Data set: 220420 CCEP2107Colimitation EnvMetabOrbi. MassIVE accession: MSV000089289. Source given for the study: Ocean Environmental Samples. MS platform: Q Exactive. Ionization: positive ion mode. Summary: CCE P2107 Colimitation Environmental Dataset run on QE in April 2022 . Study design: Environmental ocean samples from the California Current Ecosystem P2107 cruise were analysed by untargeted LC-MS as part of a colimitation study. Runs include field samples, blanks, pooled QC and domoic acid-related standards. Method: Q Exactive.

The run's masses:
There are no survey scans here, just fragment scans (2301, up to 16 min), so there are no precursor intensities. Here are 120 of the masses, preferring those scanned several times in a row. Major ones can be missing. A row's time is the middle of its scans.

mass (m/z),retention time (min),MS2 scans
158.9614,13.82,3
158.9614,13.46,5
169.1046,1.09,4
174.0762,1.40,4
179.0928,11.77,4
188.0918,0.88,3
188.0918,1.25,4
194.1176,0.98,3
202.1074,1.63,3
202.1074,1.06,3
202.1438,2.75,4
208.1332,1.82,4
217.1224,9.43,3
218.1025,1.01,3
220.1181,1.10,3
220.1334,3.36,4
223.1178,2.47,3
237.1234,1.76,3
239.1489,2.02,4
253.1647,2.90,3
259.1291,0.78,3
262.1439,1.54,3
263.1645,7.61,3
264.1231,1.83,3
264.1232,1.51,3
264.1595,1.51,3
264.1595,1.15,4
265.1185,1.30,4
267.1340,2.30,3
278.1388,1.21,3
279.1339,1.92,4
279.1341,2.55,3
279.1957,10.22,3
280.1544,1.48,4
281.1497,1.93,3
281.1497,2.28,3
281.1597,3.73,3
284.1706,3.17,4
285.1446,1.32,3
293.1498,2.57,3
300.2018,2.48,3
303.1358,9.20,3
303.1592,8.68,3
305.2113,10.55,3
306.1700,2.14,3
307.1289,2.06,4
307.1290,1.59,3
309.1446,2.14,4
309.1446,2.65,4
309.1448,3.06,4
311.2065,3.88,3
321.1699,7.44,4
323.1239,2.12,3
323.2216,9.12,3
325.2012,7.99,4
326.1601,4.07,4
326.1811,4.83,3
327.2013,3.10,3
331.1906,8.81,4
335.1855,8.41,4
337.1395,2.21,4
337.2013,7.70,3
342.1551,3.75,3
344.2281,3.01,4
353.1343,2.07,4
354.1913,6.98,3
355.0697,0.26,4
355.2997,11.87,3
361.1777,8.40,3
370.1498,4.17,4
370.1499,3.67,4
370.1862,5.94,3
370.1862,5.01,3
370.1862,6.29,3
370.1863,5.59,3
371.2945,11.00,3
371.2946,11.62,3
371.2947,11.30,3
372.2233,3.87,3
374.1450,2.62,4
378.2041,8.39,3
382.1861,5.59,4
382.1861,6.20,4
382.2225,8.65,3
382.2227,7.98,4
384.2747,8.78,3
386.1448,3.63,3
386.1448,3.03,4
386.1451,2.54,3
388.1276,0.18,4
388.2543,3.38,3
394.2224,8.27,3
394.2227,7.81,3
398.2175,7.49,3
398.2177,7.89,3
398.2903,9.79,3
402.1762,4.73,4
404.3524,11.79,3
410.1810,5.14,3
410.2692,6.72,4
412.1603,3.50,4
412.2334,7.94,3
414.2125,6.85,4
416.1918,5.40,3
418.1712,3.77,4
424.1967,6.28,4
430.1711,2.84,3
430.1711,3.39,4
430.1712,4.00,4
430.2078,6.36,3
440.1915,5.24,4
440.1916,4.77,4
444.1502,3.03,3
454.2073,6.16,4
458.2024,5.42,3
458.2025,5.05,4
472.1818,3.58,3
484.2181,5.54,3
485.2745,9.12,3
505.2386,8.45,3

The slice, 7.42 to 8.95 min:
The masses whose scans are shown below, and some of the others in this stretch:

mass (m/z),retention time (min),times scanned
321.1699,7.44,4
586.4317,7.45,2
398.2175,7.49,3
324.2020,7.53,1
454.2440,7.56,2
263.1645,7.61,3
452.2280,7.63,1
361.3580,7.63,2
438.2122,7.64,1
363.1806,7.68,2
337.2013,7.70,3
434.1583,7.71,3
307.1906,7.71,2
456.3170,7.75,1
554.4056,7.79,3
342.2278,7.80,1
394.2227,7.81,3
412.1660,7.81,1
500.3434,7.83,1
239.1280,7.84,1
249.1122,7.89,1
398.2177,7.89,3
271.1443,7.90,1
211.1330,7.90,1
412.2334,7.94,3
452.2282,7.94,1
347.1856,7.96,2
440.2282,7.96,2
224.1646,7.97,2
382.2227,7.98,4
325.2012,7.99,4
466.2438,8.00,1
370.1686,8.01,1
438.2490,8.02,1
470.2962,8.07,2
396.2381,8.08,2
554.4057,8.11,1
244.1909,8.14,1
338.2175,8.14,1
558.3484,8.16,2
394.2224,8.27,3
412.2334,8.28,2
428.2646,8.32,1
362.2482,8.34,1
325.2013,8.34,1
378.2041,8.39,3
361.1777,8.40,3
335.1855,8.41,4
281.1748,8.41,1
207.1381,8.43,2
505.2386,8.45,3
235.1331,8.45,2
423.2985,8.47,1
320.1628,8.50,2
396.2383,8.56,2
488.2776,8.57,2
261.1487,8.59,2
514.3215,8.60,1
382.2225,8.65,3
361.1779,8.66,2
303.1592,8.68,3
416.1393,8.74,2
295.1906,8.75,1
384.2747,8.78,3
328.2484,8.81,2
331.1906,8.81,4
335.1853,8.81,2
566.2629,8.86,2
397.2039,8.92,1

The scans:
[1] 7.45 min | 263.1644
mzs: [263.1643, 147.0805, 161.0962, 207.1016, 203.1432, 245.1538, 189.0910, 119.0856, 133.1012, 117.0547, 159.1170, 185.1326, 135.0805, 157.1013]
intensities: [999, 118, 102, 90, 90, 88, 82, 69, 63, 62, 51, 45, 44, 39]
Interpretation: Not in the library, but it fragments like Terrecyclic Acid (C=C1C(=O)CC2C3CCC(C(=O)O)C12CC3(C)C) offset by +14.0157 = +CH2. Formula C16H22O3, [M+H]+. Treat the relationship as a lead only.
Assigned peaks: 119.0856 C9H11+ (loss of C7H12O3); 133.1012 C10H13+ (loss of C6H10O3); 147.0805 C10H11O+ (loss of C6H12O2); 157.1013 C12H13+ (loss of C4H10O3); 159.1170 C12H15+ (loss of C4H8O3); 161.0962 C11H13O+ (loss of C5H10O2); 185.1326 C14H17+ (loss of C2H6O3); 189.0910 C12H13O2+ (loss of C4H10O); 203.1432 C14H19O+ (loss of C2H4O2); 207.1016 C12H15O3+ (loss of C4H8); 245.1538 C16H21O2+ (loss of H2O); 263.1643 C16H23O3+ (precursor)

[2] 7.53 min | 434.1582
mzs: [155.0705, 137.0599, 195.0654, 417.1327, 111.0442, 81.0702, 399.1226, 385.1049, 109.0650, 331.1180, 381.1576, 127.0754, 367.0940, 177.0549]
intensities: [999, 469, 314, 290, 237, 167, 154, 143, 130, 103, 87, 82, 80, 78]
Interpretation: Ion C19H29ClNO8+, likely [M+NH4]+ of C19H25ClO8; structure open. Confidence 0.90.
Assigned peaks: 81.0702 C6H9+; 109.0650 C7H9O+; 111.0442 C6H7O2+; 127.0754 C7H11O2+; 137.0599 C8H9O2+; 155.0705 C8H11O3+; 177.0549 C10H9O3+; 195.0654 C10H11O4+; 331.1180 C15H22ClNO5+•; 367.0940 C18H20ClO6+; 385.1049 C18H22ClO7+; 417.1327 C19H26ClO8+ (loss of NH3)

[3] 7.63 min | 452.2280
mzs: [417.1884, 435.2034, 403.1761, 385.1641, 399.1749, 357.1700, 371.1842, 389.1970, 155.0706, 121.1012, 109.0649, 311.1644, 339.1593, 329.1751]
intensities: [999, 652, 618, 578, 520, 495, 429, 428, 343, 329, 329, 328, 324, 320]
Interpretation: Composition C23H34NO8+; not identified further. Confidence 1.00.
Assigned peaks: 109.0649 C7H9O+; 121.1012 C9H13+; 155.0706 C8H11O3+; 311.1644 C20H23O3+; 329.1751 C20H25O4+ (loss of C3H9NO4); 339.1593 C21H23O4+; 357.1700 C21H25O5+; 385.1641 C22H25O6+; 389.1970 C22H29O6+ (loss of CH5NO2); 403.1761 C22H27O7+

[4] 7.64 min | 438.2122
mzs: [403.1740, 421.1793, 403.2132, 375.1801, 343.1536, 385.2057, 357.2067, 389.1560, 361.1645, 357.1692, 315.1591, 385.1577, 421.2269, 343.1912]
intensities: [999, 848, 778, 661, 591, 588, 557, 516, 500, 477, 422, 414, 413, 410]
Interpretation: Ion C22H32NO8+, likely [M+NH4]+ of C22H28O8; structure open. Confidence 0.95.
Assigned peaks: 315.1591 C19H23O4+ (loss of C3H9NO4); 343.1536 C20H23O5+; 343.1912 C21H27O4+ (loss of CH5NO4); 357.1692 C21H25O5+; 361.1645 C20H25O6+ (loss of C2H7NO2); 375.1801 C21H27O6+ (loss of CH5NO2)

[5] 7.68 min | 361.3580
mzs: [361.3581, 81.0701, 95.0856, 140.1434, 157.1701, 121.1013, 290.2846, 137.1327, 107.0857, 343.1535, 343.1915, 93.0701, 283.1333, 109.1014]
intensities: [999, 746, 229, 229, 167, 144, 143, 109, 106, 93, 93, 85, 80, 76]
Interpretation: Ion C24H45N2+, likely [M+H]+ of C24H44N2; structure open. Confidence 0.89.
Assigned peaks: 81.0701 C6H9+; 93.0701 C7H9+; 95.0856 C7H11+; 107.0857 C8H11+; 109.1014 C8H13+; 121.1013 C9H13+; 137.1327 C10H17+; 140.1434 C9H18N+; 157.1701 C9H21N2+; 290.2846 C20H36N+ (loss of C4H9N); 361.3581 C24H45N2+ (precursor)

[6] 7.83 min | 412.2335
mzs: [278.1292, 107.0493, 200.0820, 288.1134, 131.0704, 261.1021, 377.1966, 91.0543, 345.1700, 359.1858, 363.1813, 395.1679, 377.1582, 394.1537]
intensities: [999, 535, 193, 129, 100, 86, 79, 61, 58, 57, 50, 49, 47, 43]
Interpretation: Composition C21H34NO7+; not identified further. This scan alone may not settle the call.

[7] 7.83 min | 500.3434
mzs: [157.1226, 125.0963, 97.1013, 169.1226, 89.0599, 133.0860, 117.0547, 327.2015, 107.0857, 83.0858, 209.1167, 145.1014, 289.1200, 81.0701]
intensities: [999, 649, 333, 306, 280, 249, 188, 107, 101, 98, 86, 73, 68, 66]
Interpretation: Ion C23H50NO10+, likely [M+NH4]+ of C23H46O10; structure open. Confidence 0.99. Likely class: Fatty Acyls.
Assigned peaks: 81.0701 C6H9+; 83.0858 C6H11+; 89.0599 C4H9O2+; 97.1013 C7H13+; 107.0857 C8H11+; 117.0547 C5H9O3+; 125.0963 C8H13O+; 133.0860 C6H13O3+; 145.1014 C11H13+; 157.1226 C9H17O2+; 169.1226 C10H17O2+; 209.1167 C12H17O3+; 327.2015 C14H31O8+ (loss of C9H19NO2)

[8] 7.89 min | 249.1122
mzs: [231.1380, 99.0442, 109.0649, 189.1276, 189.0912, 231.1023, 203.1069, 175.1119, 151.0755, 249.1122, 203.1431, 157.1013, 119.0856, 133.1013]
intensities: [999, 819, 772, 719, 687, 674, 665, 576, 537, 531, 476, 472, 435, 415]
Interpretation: Composition C14H17O4+; not identified further. Confidence 0.99.
Assigned peaks: 99.0442 C5H7O2+ (loss of C9H10O2); 109.0649 C7H9O+ (loss of C7H8O3); 119.0856 C9H11+ (loss of C5H6O4); 133.1013 C10H13+ (loss of C4H4O4); 151.0755 C9H11O2+ (loss of C5H6O2); 157.1013 C12H13+ (loss of C2H4O4); 175.1119 C12H15O+ (loss of C2H2O3); 189.0912 C12H13O2+ (loss of C2H4O2); 203.1069 C13H15O2+ (loss of CH2O2); 231.1023 C14H15O3+ (loss of H2O); 249.1122 C14H17O4+ (precursor)

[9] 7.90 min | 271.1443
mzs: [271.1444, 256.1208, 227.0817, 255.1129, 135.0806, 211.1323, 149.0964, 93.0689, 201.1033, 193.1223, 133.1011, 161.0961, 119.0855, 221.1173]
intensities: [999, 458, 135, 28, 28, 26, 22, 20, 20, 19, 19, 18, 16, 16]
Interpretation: Ion C16H19N2O2+, likely [M+H]+ of C16H18N2O2; structure open. Confidence 0.89.
Assigned peaks: 133.1011 C10H13+ (loss of C6H6N2O2); 135.0806 C9H11O+ (loss of C7H8N2O); 149.0964 C10H13O+ (loss of C6H6N2O); 161.0961 C11H13O+ (loss of C5H6N2O); 193.1223 C12H17O2+ (loss of C4H2N2); 201.1033 C12H13N2O+ (loss of C4H6O); 227.0817 C13H11N2O2+ (loss of C3H8); 255.1129 C15H15N2O2+ (loss of CH4); 256.1208 C15H16N2O2+•; 271.1444 C16H19N2O2+ (precursor)

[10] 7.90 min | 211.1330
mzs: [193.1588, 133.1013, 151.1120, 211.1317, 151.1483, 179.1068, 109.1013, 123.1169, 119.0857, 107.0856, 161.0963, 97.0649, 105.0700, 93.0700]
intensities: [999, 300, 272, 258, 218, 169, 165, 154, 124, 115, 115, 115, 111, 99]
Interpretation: Composition C12H19O3+; not identified further. Confidence 1.00.
Assigned peaks: 93.0700 C7H9+ (loss of C5H10O3); 97.0649 C6H9O+ (loss of C6H10O2); 105.0700 C8H9+ (loss of C4H10O3); 107.0856 C8H11+ (loss of C4H8O3); 109.1013 C8H13+ (loss of C4H6O3); 119.0857 C9H11+ (loss of C3H8O3); 123.1169 C9H15+ (loss of C3H4O3); 133.1013 C10H13+ (loss of C2H6O3); 151.1120 C10H15O+ (loss of C2H4O2); 161.0963 C11H13O+; 179.1068 C11H15O2+ (loss of CH4O); 211.1317 C12H19O3+ (precursor)

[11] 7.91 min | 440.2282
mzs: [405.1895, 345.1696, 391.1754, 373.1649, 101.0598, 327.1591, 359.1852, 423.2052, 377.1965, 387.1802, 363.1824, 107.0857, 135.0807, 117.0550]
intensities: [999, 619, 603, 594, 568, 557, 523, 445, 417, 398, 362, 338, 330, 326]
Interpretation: Ion C22H34NO8+, likely [M+NH4]+ of C22H30O8; structure open. Confidence 0.95.
Assigned peaks: 101.0598 C5H9O2+; 107.0857 C8H11+; 117.0550 C5H9O3+; 135.0807 C9H11O+; 327.1591 C20H23O4+; 345.1696 C20H25O5+; 359.1852 C21H27O5+; 373.1649 C21H25O6+; 377.1965 C21H29O6+ (loss of CH5NO2); 387.1802 C22H27O6+ (loss of 2 H2O + NH3); 391.1754 C21H27O7+

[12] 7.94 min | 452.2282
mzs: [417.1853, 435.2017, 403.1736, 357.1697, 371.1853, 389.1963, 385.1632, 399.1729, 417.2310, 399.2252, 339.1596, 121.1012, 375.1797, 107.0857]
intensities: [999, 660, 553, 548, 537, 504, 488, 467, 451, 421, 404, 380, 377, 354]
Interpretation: Composition C23H34NO8+; not identified further. Confidence 1.00.
Assigned peaks: 107.0857 C8H11+; 121.1012 C9H13+; 339.1596 C21H23O4+; 357.1697 C21H25O5+; 371.1853 C22H27O5+; 375.1797 C21H27O6+ (loss of C2H7NO2); 389.1963 C22H29O6+ (loss of CH5NO2); 399.2252 C20H33NO7+•; 435.2017 C23H31O8+ (loss of NH3)

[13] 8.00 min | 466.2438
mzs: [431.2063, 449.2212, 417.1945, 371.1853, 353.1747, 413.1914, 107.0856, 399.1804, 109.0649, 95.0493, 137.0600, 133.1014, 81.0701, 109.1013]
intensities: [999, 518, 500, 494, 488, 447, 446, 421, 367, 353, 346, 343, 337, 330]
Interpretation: Ion C24H36NO8+, likely [M+NH4]+ of C24H32O8; structure open. Confidence 0.95.
Assigned peaks: 81.0701 C6H9+; 95.0493 C6H7O+; 107.0856 C8H11+; 109.0649 C7H9O+; 109.1013 C8H13+; 133.1014 C10H13+; 137.0600 C8H9O2+; 353.1747 C22H25O4+; 371.1853 C22H27O5+; 399.1804 C23H27O6+; 431.2063 C24H31O7+ (loss of H2O + NH3)

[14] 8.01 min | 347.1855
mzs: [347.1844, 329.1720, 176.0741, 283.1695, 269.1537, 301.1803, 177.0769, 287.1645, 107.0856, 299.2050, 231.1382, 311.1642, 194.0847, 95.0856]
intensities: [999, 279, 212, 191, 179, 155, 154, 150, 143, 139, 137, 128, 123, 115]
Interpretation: Composition C20H27O5+; not identified further. Confidence 0.98.
Assigned peaks: 95.0856 C7H11+; 107.0856 C8H11+; 177.0769 C7H13O5+ (loss of C13H14); 231.1382 C15H19O2+ (loss of C5H8O3); 269.1537 C18H21O2+ (loss of C2H6O3); 283.1695 C19H23O2+ (loss of CH2O2 + H2O); 287.1645 C18H23O3+ (loss of C2H4O2); 301.1803 C19H25O3+ (loss of CH2O2); 311.1642 C20H23O3+ (loss of 2 H2O); 347.1844 C20H27O5+ (precursor)

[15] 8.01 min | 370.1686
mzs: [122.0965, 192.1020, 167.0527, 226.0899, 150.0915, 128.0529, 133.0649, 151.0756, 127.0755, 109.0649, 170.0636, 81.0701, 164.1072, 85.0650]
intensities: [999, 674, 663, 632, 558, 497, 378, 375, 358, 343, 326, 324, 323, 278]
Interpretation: Ion C18H28NO5S+, likely [M+H]+ of C18H27NO5S; structure open. Confidence 0.76.
Assigned peaks: 81.0701 C6H9+; 85.0650 C5H9O+; 109.0649 C7H9O+; 122.0965 C8H12N+; 127.0755 C7H11O2+; 128.0529 C6H10NS+; 133.0649 C9H9O+; 150.0915 C9H12NO+; 151.0756 C9H11O2+; 164.1072 C10H14NO+; 167.0527 C9H11OS+; 170.0636 C8H12NOS+; 192.1020 C11H14NO2+ (loss of C7H14O3S); 226.0899 C11H16NO2S+ (loss of C7H12O3)

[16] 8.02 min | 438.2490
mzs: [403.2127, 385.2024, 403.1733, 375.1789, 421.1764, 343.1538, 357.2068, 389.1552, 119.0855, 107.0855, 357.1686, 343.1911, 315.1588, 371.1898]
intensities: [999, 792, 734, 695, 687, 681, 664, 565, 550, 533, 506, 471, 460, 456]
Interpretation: Ion C23H36NO7+, likely [M+NH4]+ of C23H32O7; structure open. Confidence 0.94.
Assigned peaks: 107.0855 C8H11+; 119.0855 C9H11+; 343.1538 C20H23O5+; 343.1911 C21H27O4+; 357.2068 C22H29O4+; 385.2024 C23H29O5+ (loss of 2 H2O + NH3); 403.2127 C23H31O6+ (loss of H2O + NH3)

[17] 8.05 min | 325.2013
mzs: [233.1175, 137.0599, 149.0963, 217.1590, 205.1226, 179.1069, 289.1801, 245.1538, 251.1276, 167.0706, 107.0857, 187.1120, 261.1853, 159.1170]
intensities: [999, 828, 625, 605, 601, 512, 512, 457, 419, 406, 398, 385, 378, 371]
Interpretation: Ion C18H29O5+, likely [M+H]+ of C18H28O5; structure open. Confidence 0.80.
Assigned peaks: 107.0857 C8H11+; 137.0599 C8H9O2+ (loss of C10H20O3); 149.0963 C10H13O+ (loss of C8H16O4); 159.1170 C12H15+ (loss of C6H14O5); 167.0706 C9H11O3+ (loss of C9H18O2); 179.1069 C11H15O2+ (loss of C7H14O3); 205.1226 C13H17O2+ (loss of C5H12O3); 217.1590 C15H21O+ (loss of C3H8O4); 245.1538 C16H21O2+; 251.1276 C14H19O4+ (loss of C4H10O); 261.1853 C17H25O2+ (loss of CH2O2 + H2O); 289.1801 C18H25O3+ (loss of 2 H2O)

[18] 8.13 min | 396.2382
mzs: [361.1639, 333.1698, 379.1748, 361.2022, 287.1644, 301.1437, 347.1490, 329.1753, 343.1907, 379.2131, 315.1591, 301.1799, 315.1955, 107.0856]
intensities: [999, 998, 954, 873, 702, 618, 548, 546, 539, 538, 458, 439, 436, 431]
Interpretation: Ion C21H34NO6+, likely [M+NH4]+ of C21H30O6; structure open. Confidence 0.98.
Assigned peaks: 107.0856 C8H11+; 287.1644 C18H23O3+; 301.1437 C18H21O4+; 301.1799 C19H25O3+; 315.1591 C19H23O4+; 315.1955 C20H27O3+; 329.1753 C20H25O4+; 333.1698 C19H25O5+; 343.1907 C21H27O4+ (loss of 2 H2O + NH3); 361.2022 C21H29O5+ (loss of H2O + NH3)

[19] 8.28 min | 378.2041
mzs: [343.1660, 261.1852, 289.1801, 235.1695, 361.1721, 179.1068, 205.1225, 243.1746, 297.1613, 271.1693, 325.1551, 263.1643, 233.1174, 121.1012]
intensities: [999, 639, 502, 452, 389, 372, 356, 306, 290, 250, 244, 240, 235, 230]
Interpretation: Best ion formula, uncertain: C18H33ClNO5+. Confidence 0.76.
Assigned peaks: 121.1012 C9H13+; 179.1068 C11H15O2+; 205.1225 C13H17O2+; 235.1695 C15H23O2+; 243.1746 C17H23O+; 261.1852 C17H25O2+; 263.1643 C16H23O3+; 297.1613 C17H26ClO2+

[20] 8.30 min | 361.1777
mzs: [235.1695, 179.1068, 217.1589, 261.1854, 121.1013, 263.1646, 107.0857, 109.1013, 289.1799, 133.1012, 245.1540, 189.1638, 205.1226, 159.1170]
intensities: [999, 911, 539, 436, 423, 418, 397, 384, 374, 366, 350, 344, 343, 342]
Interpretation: Best ion formula, uncertain: C18H30ClO5+. Another ion of the same compound would help confirm this. Confidence 0.74.
Assigned peaks: 107.0857 C8H11+; 109.1013 C8H13+; 121.1013 C9H13+; 133.1012 C10H13+; 159.1170 C12H15+; 179.1068 C11H15O2+ (loss of C7H15ClO3); 189.1638 C14H21+ (loss of C4H9ClO5); 217.1589 C15H21O+; 235.1695 C15H23O2+ (loss of C3H7ClO3); 245.1540 C16H21O2+; 261.1854 C17H25O2+; 263.1646 C16H23O3+; 289.1799 C18H25O3+

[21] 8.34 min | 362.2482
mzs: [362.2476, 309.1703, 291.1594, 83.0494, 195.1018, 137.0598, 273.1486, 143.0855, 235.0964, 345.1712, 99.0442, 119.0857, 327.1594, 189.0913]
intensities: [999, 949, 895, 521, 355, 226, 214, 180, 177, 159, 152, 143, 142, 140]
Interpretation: Fragments with one fitting formula: 143.0855 C11H11+, 137.0598 C8H9O2+, 119.0857 C9H11+, 99.0442 C5H7O2+, 83.0494 C5H7O+.

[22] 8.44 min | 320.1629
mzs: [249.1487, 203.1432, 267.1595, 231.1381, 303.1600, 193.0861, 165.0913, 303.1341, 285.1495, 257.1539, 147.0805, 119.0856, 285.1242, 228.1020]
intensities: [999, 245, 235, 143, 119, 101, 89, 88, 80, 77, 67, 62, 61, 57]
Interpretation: Best ion formula, uncertain: C15H27ClNO4+. Confidence 0.75.
Assigned peaks: 119.0856 C9H11+; 147.0805 C10H11O+; 165.0913 C10H13O2+; 203.1432 C14H19O+

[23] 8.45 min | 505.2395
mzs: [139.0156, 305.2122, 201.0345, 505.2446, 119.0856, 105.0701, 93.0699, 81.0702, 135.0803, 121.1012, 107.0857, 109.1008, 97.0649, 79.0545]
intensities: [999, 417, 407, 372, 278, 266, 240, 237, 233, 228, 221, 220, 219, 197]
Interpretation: Ion C25H38NaO9+, likely [M+Na]+ of C25H38O9; structure open. Another ion of the same compound would help confirm this. Confidence 0.78.
Assigned peaks: 79.0545 C6H7+; 81.0702 C6H9+; 93.0699 C7H9+; 97.0649 C6H9O+; 105.0701 C8H9+; 107.0857 C8H11+; 109.1008 C8H13+; 119.0856 C9H11+; 121.1012 C9H13+; 135.0803 C9H11O+; 305.2122 C19H29O3+; 505.2446 C25H38NaO9+ (precursor)

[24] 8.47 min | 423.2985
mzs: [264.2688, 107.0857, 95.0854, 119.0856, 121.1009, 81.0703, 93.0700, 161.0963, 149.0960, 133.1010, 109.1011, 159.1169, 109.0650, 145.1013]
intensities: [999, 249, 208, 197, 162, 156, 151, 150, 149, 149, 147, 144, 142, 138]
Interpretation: Tentatively Sphingosyl PE (d18:1), CCCCCCCCCCCCCC=CC(O)C(N)COP(=O)(O)OCCN or a related isomer (C20H43N2O5P, [M+H]+). Confidence 0.63.
Assigned peaks: 81.0703 C6H9+; 93.0700 C7H9+; 95.0854 C7H11+; 107.0857 C8H11+; 109.0650 C7H9O+; 109.1011 C8H13+; 119.0856 C9H11+; 121.1009 C9H13+; 133.1010 C10H13+; 145.1013 C11H13+; 149.0960 C10H13O+; 159.1169 C12H15+; 161.0963 C11H13O+; 264.2688 C18H34N+

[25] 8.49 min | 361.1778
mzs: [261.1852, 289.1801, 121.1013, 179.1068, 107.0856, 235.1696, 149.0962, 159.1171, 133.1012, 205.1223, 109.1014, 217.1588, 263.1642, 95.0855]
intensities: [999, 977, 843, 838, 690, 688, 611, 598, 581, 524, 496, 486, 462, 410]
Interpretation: Best ion formula, uncertain: C18H30ClO5+. Another ion of the same compound would help confirm this. Confidence 0.71.
Assigned peaks: 95.0855 C7H11+; 107.0856 C8H11+; 109.1014 C8H13+; 121.1013 C9H13+; 133.1012 C10H13+; 149.0962 C10H13O+; 159.1171 C12H15+; 179.1068 C11H15O2+ (loss of C7H15ClO3); 217.1588 C15H21O+; 235.1696 C15H23O2+ (loss of C3H7ClO3); 261.1852 C17H25O2+; 263.1642 C16H23O3+; 289.1801 C18H25O3+

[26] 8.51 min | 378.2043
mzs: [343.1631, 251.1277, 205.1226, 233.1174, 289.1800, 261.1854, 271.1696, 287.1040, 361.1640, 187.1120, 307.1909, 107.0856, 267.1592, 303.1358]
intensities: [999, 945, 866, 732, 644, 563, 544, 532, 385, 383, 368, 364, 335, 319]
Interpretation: Best ion formula, uncertain: C18H33ClNO5+. Confidence 0.75.
Assigned peaks: 107.0856 C8H11+; 187.1120 C13H15O+; 205.1226 C13H17O2+; 261.1854 C17H25O2+; 267.1592 C15H23O4+; 303.1358 C15H24ClO4+ (loss of C3H9NO)

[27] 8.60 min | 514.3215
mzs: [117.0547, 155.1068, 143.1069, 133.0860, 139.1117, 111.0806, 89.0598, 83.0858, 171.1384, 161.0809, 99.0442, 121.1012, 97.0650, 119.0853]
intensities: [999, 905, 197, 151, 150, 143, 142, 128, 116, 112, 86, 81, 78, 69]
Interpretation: Ion C23H48NO11+, likely [M+NH4]+ of C23H44O11; structure open. Confidence 0.90. Likely class: Carboxylic acids and derivatives.
Assigned peaks: 83.0858 C6H11+; 89.0598 C4H9O2+; 97.0650 C6H9O+; 99.0442 C5H7O2+; 111.0806 C7H11O+; 117.0547 C5H9O3+; 119.0853 C9H11+; 121.1012 C9H13+; 133.0860 C6H13O3+; 139.1117 C9H15O+; 143.1069 C8H15O2+; 155.1068 C9H15O2+; 161.0809 C7H13O4+; 171.1384 C10H19O2+

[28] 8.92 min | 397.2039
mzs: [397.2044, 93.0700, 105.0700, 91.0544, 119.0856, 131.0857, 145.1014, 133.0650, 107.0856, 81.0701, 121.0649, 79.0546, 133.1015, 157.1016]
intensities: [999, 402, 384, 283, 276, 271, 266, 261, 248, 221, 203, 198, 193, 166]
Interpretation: Ranked ion formulas (unconfirmed): C21H33O5S+ 0.75; C24H30ClN2O+ 0.12. If C21H33O5S+: fragment formulas: 157.1016 C12H13+, 145.1014 C11H13+, 133.1015 C10H13+, 133.0650 C9H9O+, 131.0857 C10H11+, 121.0649 C8H9O+, 119.0856 C9H11+, 107.0856 C8H11+, 105.0700 C8H9+, 93.0700 C7H9+, 91.0544 C7H7+, 81.0701 C6H9+, 79.0546 C6H7+.

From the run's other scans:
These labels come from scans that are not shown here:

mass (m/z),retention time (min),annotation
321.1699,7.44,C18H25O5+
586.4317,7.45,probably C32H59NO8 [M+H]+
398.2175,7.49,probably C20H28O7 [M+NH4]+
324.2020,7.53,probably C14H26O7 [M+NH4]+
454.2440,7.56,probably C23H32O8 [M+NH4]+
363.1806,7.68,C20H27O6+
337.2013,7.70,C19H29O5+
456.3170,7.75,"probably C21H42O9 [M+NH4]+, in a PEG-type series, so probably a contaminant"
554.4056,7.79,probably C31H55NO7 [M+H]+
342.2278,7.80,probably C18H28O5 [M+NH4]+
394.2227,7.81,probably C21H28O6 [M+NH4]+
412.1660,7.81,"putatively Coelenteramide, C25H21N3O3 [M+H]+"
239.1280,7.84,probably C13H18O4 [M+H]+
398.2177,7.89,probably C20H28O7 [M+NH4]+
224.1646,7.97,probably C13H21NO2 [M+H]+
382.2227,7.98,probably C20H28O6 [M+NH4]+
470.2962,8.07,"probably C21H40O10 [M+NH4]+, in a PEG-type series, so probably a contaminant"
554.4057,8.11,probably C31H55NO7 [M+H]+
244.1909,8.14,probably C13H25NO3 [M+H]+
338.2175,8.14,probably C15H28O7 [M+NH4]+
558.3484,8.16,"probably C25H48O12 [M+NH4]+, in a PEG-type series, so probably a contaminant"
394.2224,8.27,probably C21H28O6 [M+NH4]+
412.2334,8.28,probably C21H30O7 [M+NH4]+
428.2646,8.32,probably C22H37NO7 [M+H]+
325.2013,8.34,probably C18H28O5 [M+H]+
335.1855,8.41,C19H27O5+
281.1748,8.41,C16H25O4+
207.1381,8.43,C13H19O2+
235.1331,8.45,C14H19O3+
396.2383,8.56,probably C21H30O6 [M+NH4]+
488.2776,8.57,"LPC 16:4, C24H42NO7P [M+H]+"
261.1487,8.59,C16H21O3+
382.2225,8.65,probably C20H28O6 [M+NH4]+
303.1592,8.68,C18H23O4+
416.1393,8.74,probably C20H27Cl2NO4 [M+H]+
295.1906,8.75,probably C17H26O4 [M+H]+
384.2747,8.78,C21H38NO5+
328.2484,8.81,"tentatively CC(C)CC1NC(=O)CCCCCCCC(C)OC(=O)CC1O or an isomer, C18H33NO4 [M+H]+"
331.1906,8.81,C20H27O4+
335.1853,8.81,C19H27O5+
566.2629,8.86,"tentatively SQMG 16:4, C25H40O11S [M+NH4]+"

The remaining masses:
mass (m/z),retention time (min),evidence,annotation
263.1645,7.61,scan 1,probably C16H22O3 [M+H]+
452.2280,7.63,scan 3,C23H34NO8+
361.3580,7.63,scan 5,probably C24H44N2 [M+H]+
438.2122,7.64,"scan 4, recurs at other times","probably C22H28O8 [M+NH4]+ (perhaps background, or a peak's tail)"
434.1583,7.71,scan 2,probably C19H25ClO8 [M+NH4]+
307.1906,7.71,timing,probably [M+H-H2O]+ of the molecule that gives 342.2278 (C18H28O5)
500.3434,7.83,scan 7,"probably C23H46O10 [M+NH4]+, in a PEG-type series, so probably a contaminant"
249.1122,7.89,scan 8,C14H17O4+
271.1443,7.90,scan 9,probably C16H18N2O2 [M+H]+
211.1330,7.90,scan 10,C12H19O3+
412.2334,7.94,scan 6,probably C21H34NO7+
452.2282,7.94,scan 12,C23H34NO8+
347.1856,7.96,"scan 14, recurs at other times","C20H27O5+ (perhaps background, or a peak's tail)"
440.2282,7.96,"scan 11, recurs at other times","probably C22H30O8 [M+NH4]+ (perhaps background, or a peak's tail)"
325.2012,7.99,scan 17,probably C18H28O5 [M+H]+
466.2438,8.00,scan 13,probably C24H32O8 [M+NH4]+
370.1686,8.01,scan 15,probably C18H27NO5S [M+H]+
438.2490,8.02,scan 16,probably C23H32O7 [M+NH4]+
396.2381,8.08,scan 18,probably C21H30O6 [M+NH4]+
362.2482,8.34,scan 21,unknown
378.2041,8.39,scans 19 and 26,tentatively C18H33ClNO5+
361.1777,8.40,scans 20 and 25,tentatively C18H30ClO5+
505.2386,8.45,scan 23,probably C25H38O9 [M+Na]+
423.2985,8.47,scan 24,"tentatively Sphingosyl PE (d18:1) or an isomer, C20H43N2O5P [M+H]+"
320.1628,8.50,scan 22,tentatively C15H27ClNO4+
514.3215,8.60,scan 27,"probably C23H44O11 [M+NH4]+, in a PEG-type series, so probably a contaminant"
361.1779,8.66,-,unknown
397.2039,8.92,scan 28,unknown

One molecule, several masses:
- At 7.80 min, 2 masses probably come from one molecule, C18H28O5: 342.2278 [M+NH4]+ and 307.1906 [M+H-H2O]+.